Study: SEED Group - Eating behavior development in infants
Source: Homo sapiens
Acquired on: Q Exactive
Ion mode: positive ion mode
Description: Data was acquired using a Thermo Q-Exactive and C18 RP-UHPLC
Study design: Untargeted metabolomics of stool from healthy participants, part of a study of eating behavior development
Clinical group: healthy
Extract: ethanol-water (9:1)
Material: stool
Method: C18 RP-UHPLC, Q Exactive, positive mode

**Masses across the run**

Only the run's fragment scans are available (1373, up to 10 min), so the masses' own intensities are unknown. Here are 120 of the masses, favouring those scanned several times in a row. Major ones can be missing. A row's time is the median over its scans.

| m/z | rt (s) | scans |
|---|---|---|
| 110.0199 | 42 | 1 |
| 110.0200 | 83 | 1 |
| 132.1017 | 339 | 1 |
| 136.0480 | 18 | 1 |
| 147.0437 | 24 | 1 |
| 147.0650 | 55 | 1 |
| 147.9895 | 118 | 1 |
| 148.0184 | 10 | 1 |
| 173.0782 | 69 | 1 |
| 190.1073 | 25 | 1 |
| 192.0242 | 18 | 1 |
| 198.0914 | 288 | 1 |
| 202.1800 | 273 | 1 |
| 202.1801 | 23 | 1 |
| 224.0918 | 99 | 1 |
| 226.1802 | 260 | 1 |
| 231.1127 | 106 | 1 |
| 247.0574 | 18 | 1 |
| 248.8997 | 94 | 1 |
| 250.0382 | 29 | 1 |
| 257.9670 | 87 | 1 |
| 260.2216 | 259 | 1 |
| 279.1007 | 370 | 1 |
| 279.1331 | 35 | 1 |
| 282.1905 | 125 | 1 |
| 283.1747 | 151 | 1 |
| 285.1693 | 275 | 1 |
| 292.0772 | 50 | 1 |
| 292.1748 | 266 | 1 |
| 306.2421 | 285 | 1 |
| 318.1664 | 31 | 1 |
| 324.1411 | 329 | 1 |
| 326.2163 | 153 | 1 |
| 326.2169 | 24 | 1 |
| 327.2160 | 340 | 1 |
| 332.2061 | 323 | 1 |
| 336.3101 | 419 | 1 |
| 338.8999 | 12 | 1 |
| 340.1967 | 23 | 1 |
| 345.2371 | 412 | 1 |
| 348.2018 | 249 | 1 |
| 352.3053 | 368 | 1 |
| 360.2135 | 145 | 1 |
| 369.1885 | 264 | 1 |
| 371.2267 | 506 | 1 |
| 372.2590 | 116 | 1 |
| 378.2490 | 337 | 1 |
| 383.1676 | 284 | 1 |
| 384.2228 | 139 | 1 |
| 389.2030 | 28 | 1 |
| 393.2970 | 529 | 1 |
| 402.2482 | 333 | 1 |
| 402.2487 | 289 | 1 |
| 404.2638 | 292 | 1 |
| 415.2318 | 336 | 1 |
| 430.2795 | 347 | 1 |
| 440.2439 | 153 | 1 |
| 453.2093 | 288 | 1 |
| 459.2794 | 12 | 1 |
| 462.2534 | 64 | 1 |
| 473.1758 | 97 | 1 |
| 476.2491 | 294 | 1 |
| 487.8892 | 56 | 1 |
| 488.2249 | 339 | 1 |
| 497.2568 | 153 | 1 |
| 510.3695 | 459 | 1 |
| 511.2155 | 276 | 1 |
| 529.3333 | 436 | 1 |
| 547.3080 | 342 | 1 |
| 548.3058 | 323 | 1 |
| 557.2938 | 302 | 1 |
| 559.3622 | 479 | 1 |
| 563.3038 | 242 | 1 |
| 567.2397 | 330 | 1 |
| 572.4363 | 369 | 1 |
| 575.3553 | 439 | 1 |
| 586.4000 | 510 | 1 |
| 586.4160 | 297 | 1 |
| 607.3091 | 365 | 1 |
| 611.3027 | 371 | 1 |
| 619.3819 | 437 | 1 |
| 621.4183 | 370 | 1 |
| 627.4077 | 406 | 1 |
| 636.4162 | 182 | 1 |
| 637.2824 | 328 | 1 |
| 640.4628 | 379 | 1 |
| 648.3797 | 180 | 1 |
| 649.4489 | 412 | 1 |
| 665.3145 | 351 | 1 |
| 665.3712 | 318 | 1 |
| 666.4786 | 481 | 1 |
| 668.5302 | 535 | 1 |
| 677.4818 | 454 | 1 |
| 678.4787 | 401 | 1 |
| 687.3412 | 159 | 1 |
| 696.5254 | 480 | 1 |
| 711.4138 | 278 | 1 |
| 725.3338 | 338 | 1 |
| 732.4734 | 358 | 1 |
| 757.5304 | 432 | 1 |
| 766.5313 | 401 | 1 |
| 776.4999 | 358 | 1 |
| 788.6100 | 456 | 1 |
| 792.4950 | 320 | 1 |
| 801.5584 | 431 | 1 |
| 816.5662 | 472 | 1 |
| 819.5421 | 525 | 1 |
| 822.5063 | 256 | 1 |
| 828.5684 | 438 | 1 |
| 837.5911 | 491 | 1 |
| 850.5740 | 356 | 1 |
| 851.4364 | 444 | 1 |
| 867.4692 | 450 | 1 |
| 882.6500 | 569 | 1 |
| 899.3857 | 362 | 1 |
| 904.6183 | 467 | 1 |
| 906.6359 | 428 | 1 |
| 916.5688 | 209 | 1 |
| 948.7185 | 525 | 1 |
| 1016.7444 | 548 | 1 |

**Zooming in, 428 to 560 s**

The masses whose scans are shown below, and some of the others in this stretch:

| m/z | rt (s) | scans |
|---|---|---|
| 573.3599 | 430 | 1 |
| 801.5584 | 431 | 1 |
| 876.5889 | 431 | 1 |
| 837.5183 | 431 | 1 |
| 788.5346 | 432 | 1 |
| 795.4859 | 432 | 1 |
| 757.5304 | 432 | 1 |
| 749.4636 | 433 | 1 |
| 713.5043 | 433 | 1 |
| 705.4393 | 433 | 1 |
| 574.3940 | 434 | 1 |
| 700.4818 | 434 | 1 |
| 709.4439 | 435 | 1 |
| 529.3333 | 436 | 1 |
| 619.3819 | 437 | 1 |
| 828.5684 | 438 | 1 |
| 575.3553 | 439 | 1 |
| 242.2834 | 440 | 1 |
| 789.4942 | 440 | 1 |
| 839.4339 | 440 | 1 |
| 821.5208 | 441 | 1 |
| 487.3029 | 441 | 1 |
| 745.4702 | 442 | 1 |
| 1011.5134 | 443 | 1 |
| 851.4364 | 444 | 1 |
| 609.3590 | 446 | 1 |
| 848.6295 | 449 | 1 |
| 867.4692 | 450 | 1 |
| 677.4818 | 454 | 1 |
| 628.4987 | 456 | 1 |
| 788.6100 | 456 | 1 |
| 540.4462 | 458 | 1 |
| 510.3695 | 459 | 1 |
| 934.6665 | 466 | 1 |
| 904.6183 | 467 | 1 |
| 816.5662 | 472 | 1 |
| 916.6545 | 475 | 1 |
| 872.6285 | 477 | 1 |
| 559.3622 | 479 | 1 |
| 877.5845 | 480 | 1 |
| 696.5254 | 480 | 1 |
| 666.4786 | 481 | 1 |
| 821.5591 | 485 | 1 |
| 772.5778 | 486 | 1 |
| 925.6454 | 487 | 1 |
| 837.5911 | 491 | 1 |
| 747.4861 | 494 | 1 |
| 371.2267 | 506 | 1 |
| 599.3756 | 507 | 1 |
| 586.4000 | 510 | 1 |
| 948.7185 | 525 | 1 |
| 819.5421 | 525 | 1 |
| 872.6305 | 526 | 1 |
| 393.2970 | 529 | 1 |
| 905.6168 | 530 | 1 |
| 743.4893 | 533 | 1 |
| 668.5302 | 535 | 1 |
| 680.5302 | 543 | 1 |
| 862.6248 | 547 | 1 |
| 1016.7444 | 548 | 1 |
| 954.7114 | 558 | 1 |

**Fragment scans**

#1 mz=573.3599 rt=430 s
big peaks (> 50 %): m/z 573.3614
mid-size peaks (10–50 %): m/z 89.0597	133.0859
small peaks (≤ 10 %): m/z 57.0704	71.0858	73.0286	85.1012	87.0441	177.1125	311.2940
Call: C28H54NaO10+; most likely C28H54O10 as [M+Na]+. No structure assigned.
Peaks: 57.0704 = C4H9+; 71.0858 = C5H11+; 73.0286 = C3H5O2+; 85.1012 = C6H13+; 87.0441 = C4H7O2+; 89.0597 = C4H9O2+; 311.2940 = C20H39O2+; 573.3614 = C28H54NaO10+ (precursor)

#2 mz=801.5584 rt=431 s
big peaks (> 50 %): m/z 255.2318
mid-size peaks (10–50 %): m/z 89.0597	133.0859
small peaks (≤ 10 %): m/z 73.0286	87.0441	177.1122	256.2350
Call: Likely CCCCCCCCCCCCCC(=O)OCCOCCOCCOCCOCCOCCOCCOCCOCCOCCOCCOCCOCCO or a close isomer (C40H80O15, [M+H]+).
Peaks: 73.0286 = C3H5O2+; 87.0441 = C4H7O2+; 89.0597 = C4H9O2+; 255.2318 = C16H31O2+

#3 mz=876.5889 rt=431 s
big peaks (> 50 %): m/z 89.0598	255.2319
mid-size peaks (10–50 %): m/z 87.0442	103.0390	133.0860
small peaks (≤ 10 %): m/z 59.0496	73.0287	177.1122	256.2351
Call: Small ions: 103.0390 C4H7O3+, 89.0598 C4H9O2+, 87.0442 C4H7O2+, 73.0287 C3H5O2+, 59.0496 C3H7O+.

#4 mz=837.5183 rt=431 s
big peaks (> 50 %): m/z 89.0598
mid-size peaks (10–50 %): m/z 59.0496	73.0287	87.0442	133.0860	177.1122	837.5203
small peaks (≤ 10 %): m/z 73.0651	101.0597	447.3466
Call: C40H78NaO16+; most likely C40H78O16 as [M+Na]+. No structure assigned. This ion alone may not settle the call.
Peaks: 59.0496 = C3H7O+; 73.0287 = C3H5O2+; 73.0651 = C4H9O+; 87.0442 = C4H7O2+; 89.0598 = C4H9O2+; 101.0597 = C5H9O2+; 837.5203 = C40H78NaO16+ (precursor)

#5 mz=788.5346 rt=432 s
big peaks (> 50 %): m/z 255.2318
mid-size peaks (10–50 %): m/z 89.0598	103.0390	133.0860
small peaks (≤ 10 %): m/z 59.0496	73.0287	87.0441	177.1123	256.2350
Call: C38H78NO15+; most likely C38H74O15 as [M+NH4]+. No structure assigned.
Peaks: 59.0496 = C3H7O+; 73.0287 = C3H5O2+; 87.0441 = C4H7O2+; 89.0598 = C4H9O2+; 103.0390 = C4H7O3+; 255.2318 = C16H31O2+
Chance of each structure for C38H74O15 [M+NH4]+: CCCCCCCCCCCCCC(=O)OCCOCCOCCOCCOCCOCCOCCOCCOCCOCCOCCOCC(=O)O (in silico): 0.19; other: 0.81

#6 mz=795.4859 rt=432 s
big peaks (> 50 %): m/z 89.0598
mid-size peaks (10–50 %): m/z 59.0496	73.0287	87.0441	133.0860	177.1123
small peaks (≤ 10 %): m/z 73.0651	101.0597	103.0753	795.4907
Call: Tentatively CCCCCCCCCCCCCC(=O)OCCOCCOCCOCCOCCOCCOCCOCCOCCOCCOCCOCCO or a related isomer (C38H76O14, [M+K]+). This ion alone may not settle the call.
Peaks: 59.0496 = C3H7O+; 73.0287 = C3H5O2+; 73.0651 = C4H9O+; 87.0441 = C4H7O2+; 89.0598 = C4H9O2+; 101.0597 = C5H9O2+; 103.0753 = C5H11O2+; 795.4907 = C38H76KO14+ (precursor)

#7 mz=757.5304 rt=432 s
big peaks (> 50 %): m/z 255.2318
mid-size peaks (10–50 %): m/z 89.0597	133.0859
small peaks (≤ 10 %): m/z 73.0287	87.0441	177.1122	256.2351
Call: Comes out with scan 6, and together they fit one molecule, C38H76O14, as [M+K]+ there and [M+H]+ here. Likely CCCCCCCCCCCCCC(=O)OCCOCCOCCOCCOCCOCCOCCOCCOCCOCCOCCOCCO or a close isomer (C38H76O14, [M+H]+).
Peaks: 73.0287 = C3H5O2+; 87.0441 = C4H7O2+; 89.0597 = C4H9O2+; 255.2318 = C16H31O2+

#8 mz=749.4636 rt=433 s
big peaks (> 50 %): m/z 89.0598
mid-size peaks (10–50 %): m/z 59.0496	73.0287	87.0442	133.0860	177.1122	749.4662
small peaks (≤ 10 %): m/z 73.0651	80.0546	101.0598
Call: C36H70NaO14+; most likely C36H70O14 as [M+Na]+. No structure assigned. This ion alone may not settle the call.
Peaks: 59.0496 = C3H7O+; 73.0287 = C3H5O2+; 73.0651 = C4H9O+; 87.0442 = C4H7O2+; 89.0598 = C4H9O2+; 101.0598 = C5H9O2+; 749.4662 = C36H70NaO14+ (precursor)

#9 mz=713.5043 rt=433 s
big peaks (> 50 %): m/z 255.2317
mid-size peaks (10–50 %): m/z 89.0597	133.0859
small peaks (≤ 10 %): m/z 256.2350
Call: Likely CCCCCCCCCCCCCC(=O)OCCOCCOCCOCCOCCOCCOCCOCCOCCOCCOCCO or a close isomer (C36H72O13, [M+H]+).
Peaks: 89.0597 = C4H9O2+; 255.2317 = C16H31O2+

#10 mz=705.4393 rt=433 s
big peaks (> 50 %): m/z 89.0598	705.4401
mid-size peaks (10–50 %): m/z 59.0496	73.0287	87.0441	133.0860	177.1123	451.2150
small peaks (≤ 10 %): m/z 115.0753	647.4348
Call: Tentative composition C34H66NaO13+. A better scan would help confirm this.
Peaks: 59.0496 = C3H7O+; 73.0287 = C3H5O2+; 87.0441 = C4H7O2+; 89.0598 = C4H9O2+; 115.0753 = C6H11O2+; 705.4401 = C34H66NaO13+ (precursor)
Chance of each structure for C34H66O13 [M+Na]+: CCCCCCCCCCCCCC(=O)OCCOCCOCCOCCOCCOCCOCCOCCOCCOCC(=O)O (in silico): 0.07; CCCCCCCCCCCC(=O)OCCOCCOCCOCCOCCOCCOCCOCCOCCOCCOC(C)=O: 0.03; other: 0.90

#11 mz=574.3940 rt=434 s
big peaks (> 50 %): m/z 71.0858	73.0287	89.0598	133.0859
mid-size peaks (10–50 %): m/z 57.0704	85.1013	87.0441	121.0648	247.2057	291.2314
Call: Tentatively CCCCCCCCCc1ccc(OCCOCCOCCOCCOCCOCCOCCC(=O)O)cc1 or a related isomer (C30H52O9, [M+NH4]+).
Peaks: 57.0704 = C4H9+; 71.0858 = C5H11+; 73.0287 = C3H5O2+; 85.1013 = C6H13+; 87.0441 = C4H7O2+; 89.0598 = C4H9O2+; 121.0648 = C8H9O+; 247.2057 = C17H27O+; 291.2314 = C19H31O2+
Chance of each structure for C30H52O9 [M+NH4]+: CCCCCCCCCc1ccc(OCCOCCOCCOCCOCCOCCOCCC(=O)O)cc1: 0.21; CCCCCCCCCc1ccc(OCCOCCOCCOCCOCCOCCOCCOC=O)cc1 (in silico): 0.05; other: 0.74

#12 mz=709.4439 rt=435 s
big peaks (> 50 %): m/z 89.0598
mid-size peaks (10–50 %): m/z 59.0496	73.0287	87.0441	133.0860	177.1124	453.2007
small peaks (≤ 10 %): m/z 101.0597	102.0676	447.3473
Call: Small ions: 101.0597 C5H9O2+, 89.0598 C4H9O2+, 87.0441 C4H7O2+, 73.0287 C3H5O2+, 59.0496 C3H7O+.

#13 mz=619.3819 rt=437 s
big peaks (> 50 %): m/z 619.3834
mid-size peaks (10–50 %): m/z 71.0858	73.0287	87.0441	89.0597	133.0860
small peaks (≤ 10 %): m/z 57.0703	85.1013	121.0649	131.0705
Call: Small ions: 131.0705 C6H11O3+, 121.0649 C8H9O+, 89.0597 C4H9O2+, 87.0441 C4H7O2+, 85.1013 C6H13+, 73.0287 C3H5O2+, 71.0858 C5H11+, 57.0703 C4H9+. Formula candidates: C35H55O9+, score 0.49; C33H56NaO9+, score 0.11.

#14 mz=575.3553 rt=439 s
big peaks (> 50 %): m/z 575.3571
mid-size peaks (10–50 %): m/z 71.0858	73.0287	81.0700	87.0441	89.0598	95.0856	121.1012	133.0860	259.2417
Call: Small ions: 121.1012 C9H13+, 95.0856 C7H11+, 89.0598 C4H9O2+, 87.0441 C4H7O2+, 81.0700 C6H9+, 73.0287 C3H5O2+, 71.0858 C5H11+. Formula candidates: C33H51O8+, score 0.38.

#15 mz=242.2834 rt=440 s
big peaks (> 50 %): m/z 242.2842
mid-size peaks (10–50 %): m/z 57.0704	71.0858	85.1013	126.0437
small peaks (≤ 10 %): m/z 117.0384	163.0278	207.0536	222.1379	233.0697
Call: The ion is C16H36N+. Likely class: Organonitrogen compounds. A better scan would help confirm this.
Peaks: 57.0704 = C4H9+ (loss of C12H27N); 71.0858 = C5H11+ (loss of C11H25N); 85.1013 = C6H13+ (loss of C10H23N); 242.2842 = C16H36N+ (precursor)

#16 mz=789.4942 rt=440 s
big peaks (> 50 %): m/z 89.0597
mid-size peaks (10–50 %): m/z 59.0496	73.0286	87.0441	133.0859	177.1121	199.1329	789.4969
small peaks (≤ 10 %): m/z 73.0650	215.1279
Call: C39H74NaO14+; most likely C39H74O14 as [M+Na]+. No structure assigned. This ion alone may not settle the call.
Peaks: 59.0496 = C3H7O+; 73.0286 = C3H5O2+; 73.0650 = C4H9O+; 87.0441 = C4H7O2+; 89.0597 = C4H9O2+; 199.1329 = C11H19O3+; 215.1279 = C11H19O4+; 789.4969 = C39H74NaO14+ (precursor)

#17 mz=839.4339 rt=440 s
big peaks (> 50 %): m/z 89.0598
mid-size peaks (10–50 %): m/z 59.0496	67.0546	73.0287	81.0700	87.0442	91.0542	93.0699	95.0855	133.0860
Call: Small ions: 95.0855 C7H11+, 93.0699 C7H9+, 91.0542 C7H7+, 89.0598 C4H9O2+, 87.0442 C4H7O2+, 81.0700 C6H9+, 73.0287 C3H5O2+, 67.0546 C5H7+, 59.0496 C3H7O+.

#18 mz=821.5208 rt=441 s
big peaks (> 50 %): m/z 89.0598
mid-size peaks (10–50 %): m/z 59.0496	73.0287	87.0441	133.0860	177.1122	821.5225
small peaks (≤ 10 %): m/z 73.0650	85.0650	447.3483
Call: Tentatively CCCCCCCC(=O)OCCOCCOCCOCCOCCOCCOCCOCCOCCOCCOCCOCCOC(=O)CCCCCCC or a related isomer (C40H78O15, [M+Na]+). This ion alone may not settle the call.
Peaks: 59.0496 = C3H7O+; 73.0287 = C3H5O2+; 73.0650 = C4H9O+; 85.0650 = C5H9O+; 87.0441 = C4H7O2+; 89.0598 = C4H9O2+; 447.3483 = C28H47O4+; 821.5225 = C40H78NaO15+ (precursor)

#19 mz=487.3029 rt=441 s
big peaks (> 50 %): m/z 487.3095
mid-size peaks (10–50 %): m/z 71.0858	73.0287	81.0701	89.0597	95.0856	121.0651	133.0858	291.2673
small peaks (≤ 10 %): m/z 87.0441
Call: Small ions: 121.0651 C8H9O+, 95.0856 C7H11+, 89.0597 C4H9O2+, 87.0441 C4H7O2+, 81.0701 C6H9+, 73.0287 C3H5O2+, 71.0858 C5H11+. Formula candidates: C29H43O6+, score 0.24.

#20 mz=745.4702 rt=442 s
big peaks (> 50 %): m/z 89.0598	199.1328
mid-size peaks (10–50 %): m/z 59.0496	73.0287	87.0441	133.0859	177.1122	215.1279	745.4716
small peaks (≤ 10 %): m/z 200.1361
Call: C37H70NaO13+; most likely C37H70O13 as [M+Na]+. No structure assigned. This ion alone may not settle the call.
Peaks: 59.0496 = C3H7O+; 73.0287 = C3H5O2+; 87.0441 = C4H7O2+; 89.0598 = C4H9O2+; 199.1328 = C11H19O3+; 215.1279 = C11H19O4+; 745.4716 = C37H70NaO13+ (precursor)

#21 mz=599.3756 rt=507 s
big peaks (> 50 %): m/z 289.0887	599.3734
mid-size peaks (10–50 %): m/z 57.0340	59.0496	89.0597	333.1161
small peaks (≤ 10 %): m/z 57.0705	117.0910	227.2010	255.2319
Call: Small ions: 117.0910 C6H13O2+, 89.0597 C4H9O2+, 59.0496 C3H7O+, 57.0705 C4H9+, 57.0340 C3H5O+. Formula candidates: C36H55O5S+, score 0.34; C30H56NaO10+, score 0.26.

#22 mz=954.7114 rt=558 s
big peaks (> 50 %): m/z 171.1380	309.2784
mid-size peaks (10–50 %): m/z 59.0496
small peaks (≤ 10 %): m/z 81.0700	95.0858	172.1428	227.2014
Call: C50H100NO15+; most likely C50H96O15 as [M+NH4]+. No structure assigned.
Peaks: 59.0496 = C3H7O+; 81.0700 = C6H9+; 95.0858 = C7H11+; 171.1380 = C10H19O2+; 227.2014 = C14H27O2+; 309.2784 = C20H37O2+
Chance of each structure for C50H96O15 [M+NH4]+: CCCCCCCCC=CCCCCCCCC(=O)OCCOCCOCCOCCOCCOCCOCCOCCOCCOCCOCCOCCOC(=O)CCCCCCC (in silico): 0.20; other: 0.80

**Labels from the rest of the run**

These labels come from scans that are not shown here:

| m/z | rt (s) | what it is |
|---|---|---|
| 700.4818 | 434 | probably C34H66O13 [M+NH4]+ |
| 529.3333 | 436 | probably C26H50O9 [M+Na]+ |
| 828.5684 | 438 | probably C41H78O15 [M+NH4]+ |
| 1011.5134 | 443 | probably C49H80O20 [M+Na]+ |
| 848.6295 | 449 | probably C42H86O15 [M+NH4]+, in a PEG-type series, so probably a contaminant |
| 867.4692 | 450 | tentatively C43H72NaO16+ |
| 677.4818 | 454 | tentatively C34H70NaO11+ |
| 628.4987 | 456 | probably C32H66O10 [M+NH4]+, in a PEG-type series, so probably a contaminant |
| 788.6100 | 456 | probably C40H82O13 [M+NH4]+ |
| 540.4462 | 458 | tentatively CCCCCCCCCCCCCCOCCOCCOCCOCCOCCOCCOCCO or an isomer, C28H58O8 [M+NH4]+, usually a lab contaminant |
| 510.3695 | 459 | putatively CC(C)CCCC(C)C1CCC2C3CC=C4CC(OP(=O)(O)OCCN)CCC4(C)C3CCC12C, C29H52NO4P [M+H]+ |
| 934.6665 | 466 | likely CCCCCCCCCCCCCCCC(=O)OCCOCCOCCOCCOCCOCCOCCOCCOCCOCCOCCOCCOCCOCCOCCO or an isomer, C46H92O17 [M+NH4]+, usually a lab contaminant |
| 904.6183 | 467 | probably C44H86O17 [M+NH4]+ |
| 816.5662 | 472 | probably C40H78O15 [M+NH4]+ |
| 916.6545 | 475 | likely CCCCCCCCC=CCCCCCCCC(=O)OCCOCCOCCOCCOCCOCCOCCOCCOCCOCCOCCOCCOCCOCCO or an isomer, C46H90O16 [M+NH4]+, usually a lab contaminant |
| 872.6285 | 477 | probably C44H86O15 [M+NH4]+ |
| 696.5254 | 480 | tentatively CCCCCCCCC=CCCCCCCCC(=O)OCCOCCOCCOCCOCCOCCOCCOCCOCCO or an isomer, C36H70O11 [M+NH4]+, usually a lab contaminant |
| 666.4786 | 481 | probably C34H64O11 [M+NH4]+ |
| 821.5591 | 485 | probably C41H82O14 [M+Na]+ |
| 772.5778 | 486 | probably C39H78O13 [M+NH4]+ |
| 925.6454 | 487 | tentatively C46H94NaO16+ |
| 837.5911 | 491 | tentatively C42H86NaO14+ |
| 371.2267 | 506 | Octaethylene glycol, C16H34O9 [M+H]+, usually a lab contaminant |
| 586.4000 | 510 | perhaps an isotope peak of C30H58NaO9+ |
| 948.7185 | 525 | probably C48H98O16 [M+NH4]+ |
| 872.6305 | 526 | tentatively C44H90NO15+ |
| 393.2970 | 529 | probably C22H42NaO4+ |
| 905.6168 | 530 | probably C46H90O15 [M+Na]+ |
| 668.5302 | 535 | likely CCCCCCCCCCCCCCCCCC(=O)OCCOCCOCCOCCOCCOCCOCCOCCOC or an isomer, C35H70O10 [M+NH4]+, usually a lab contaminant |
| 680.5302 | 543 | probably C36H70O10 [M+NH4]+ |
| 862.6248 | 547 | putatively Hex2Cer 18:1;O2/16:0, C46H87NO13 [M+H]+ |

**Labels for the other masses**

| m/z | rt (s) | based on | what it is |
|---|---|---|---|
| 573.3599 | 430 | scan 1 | probably C28H54O10 [M+Na]+ |
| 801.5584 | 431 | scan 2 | likely CCCCCCCCCCCCCC(=O)OCCOCCOCCOCCOCCOCCOCCOCCOCCOCCOCCOCCOCCO or an isomer, C40H80O15 [M+H]+, usually a lab contaminant |
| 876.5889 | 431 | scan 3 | unassigned |
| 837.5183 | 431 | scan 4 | probably C40H78O16 [M+Na]+ |
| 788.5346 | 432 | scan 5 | probably C38H74O15 [M+NH4]+ |
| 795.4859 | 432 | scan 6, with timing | probably [M+K]+ of the molecule that gives 757.5304 (C38H76O14), usually a lab contaminant |
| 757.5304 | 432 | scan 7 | likely CCCCCCCCCCCCCC(=O)OCCOCCOCCOCCOCCOCCOCCOCCOCCOCCOCCOCCO or an isomer, C38H76O14 [M+H]+, usually a lab contaminant |
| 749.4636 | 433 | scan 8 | probably C36H70O14 [M+Na]+ |
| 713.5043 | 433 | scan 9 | likely CCCCCCCCCCCCCC(=O)OCCOCCOCCOCCOCCOCCOCCOCCOCCOCCOCCO or an isomer, C36H72O13 [M+H]+, usually a lab contaminant |
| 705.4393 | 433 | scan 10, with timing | probably [M+Na]+ of the molecule that gives 700.4818 (C34H66O13) |
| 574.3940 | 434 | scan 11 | tentatively CCCCCCCCCc1ccc(OCCOCCOCCOCCOCCOCCOCCC(=O)O)cc1 or an isomer, C30H52O9 [M+NH4]+, usually a lab contaminant |
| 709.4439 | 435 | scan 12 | unassigned |
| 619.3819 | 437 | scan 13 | unassigned |
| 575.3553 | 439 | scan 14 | unassigned |
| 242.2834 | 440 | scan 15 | probably C16H36N+ |
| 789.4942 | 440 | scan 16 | probably C39H74O14 [M+Na]+ |
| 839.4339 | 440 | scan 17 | unassigned |
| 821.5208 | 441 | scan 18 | tentatively CCCCCCCC(=O)OCCOCCOCCOCCOCCOCCOCCOCCOCCOCCOCCOCCOC(=O)CCCCCCC or an isomer, C40H78O15 [M+Na]+, usually a lab contaminant |
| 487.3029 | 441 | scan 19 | unassigned |
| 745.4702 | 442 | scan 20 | probably C37H70O13 [M+Na]+ |
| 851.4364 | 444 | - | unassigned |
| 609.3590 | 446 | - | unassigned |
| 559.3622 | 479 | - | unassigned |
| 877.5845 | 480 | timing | probably [M+Na]+ of the molecule that gives 872.6285 (C44H86O15) |
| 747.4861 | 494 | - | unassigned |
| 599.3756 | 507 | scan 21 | unassigned |
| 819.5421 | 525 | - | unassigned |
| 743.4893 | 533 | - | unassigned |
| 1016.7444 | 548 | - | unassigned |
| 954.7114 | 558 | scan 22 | probably C50H96O15 [M+NH4]+ |

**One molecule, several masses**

- At 432 s, 2 masses probably come from one molecule, likely CCCCCCCCCCCCCC(=O)OCCOCCOCCOCCOCCOCCOCCOCCOCCOCCOCCOCCO or an isomer (C38H76O14), usually a lab contaminant: 757.5304 [M+H]+ and 795.4859 [M+K]+.
- At 434 s, 2 masses probably come from one molecule, C34H66O13: 700.4818 [M+NH4]+ and 705.4393 [M+Na]+.
- At 477 s, 2 masses probably come from one molecule, C44H86O15: 872.6285 [M+NH4]+ and 877.5845 [M+Na]+.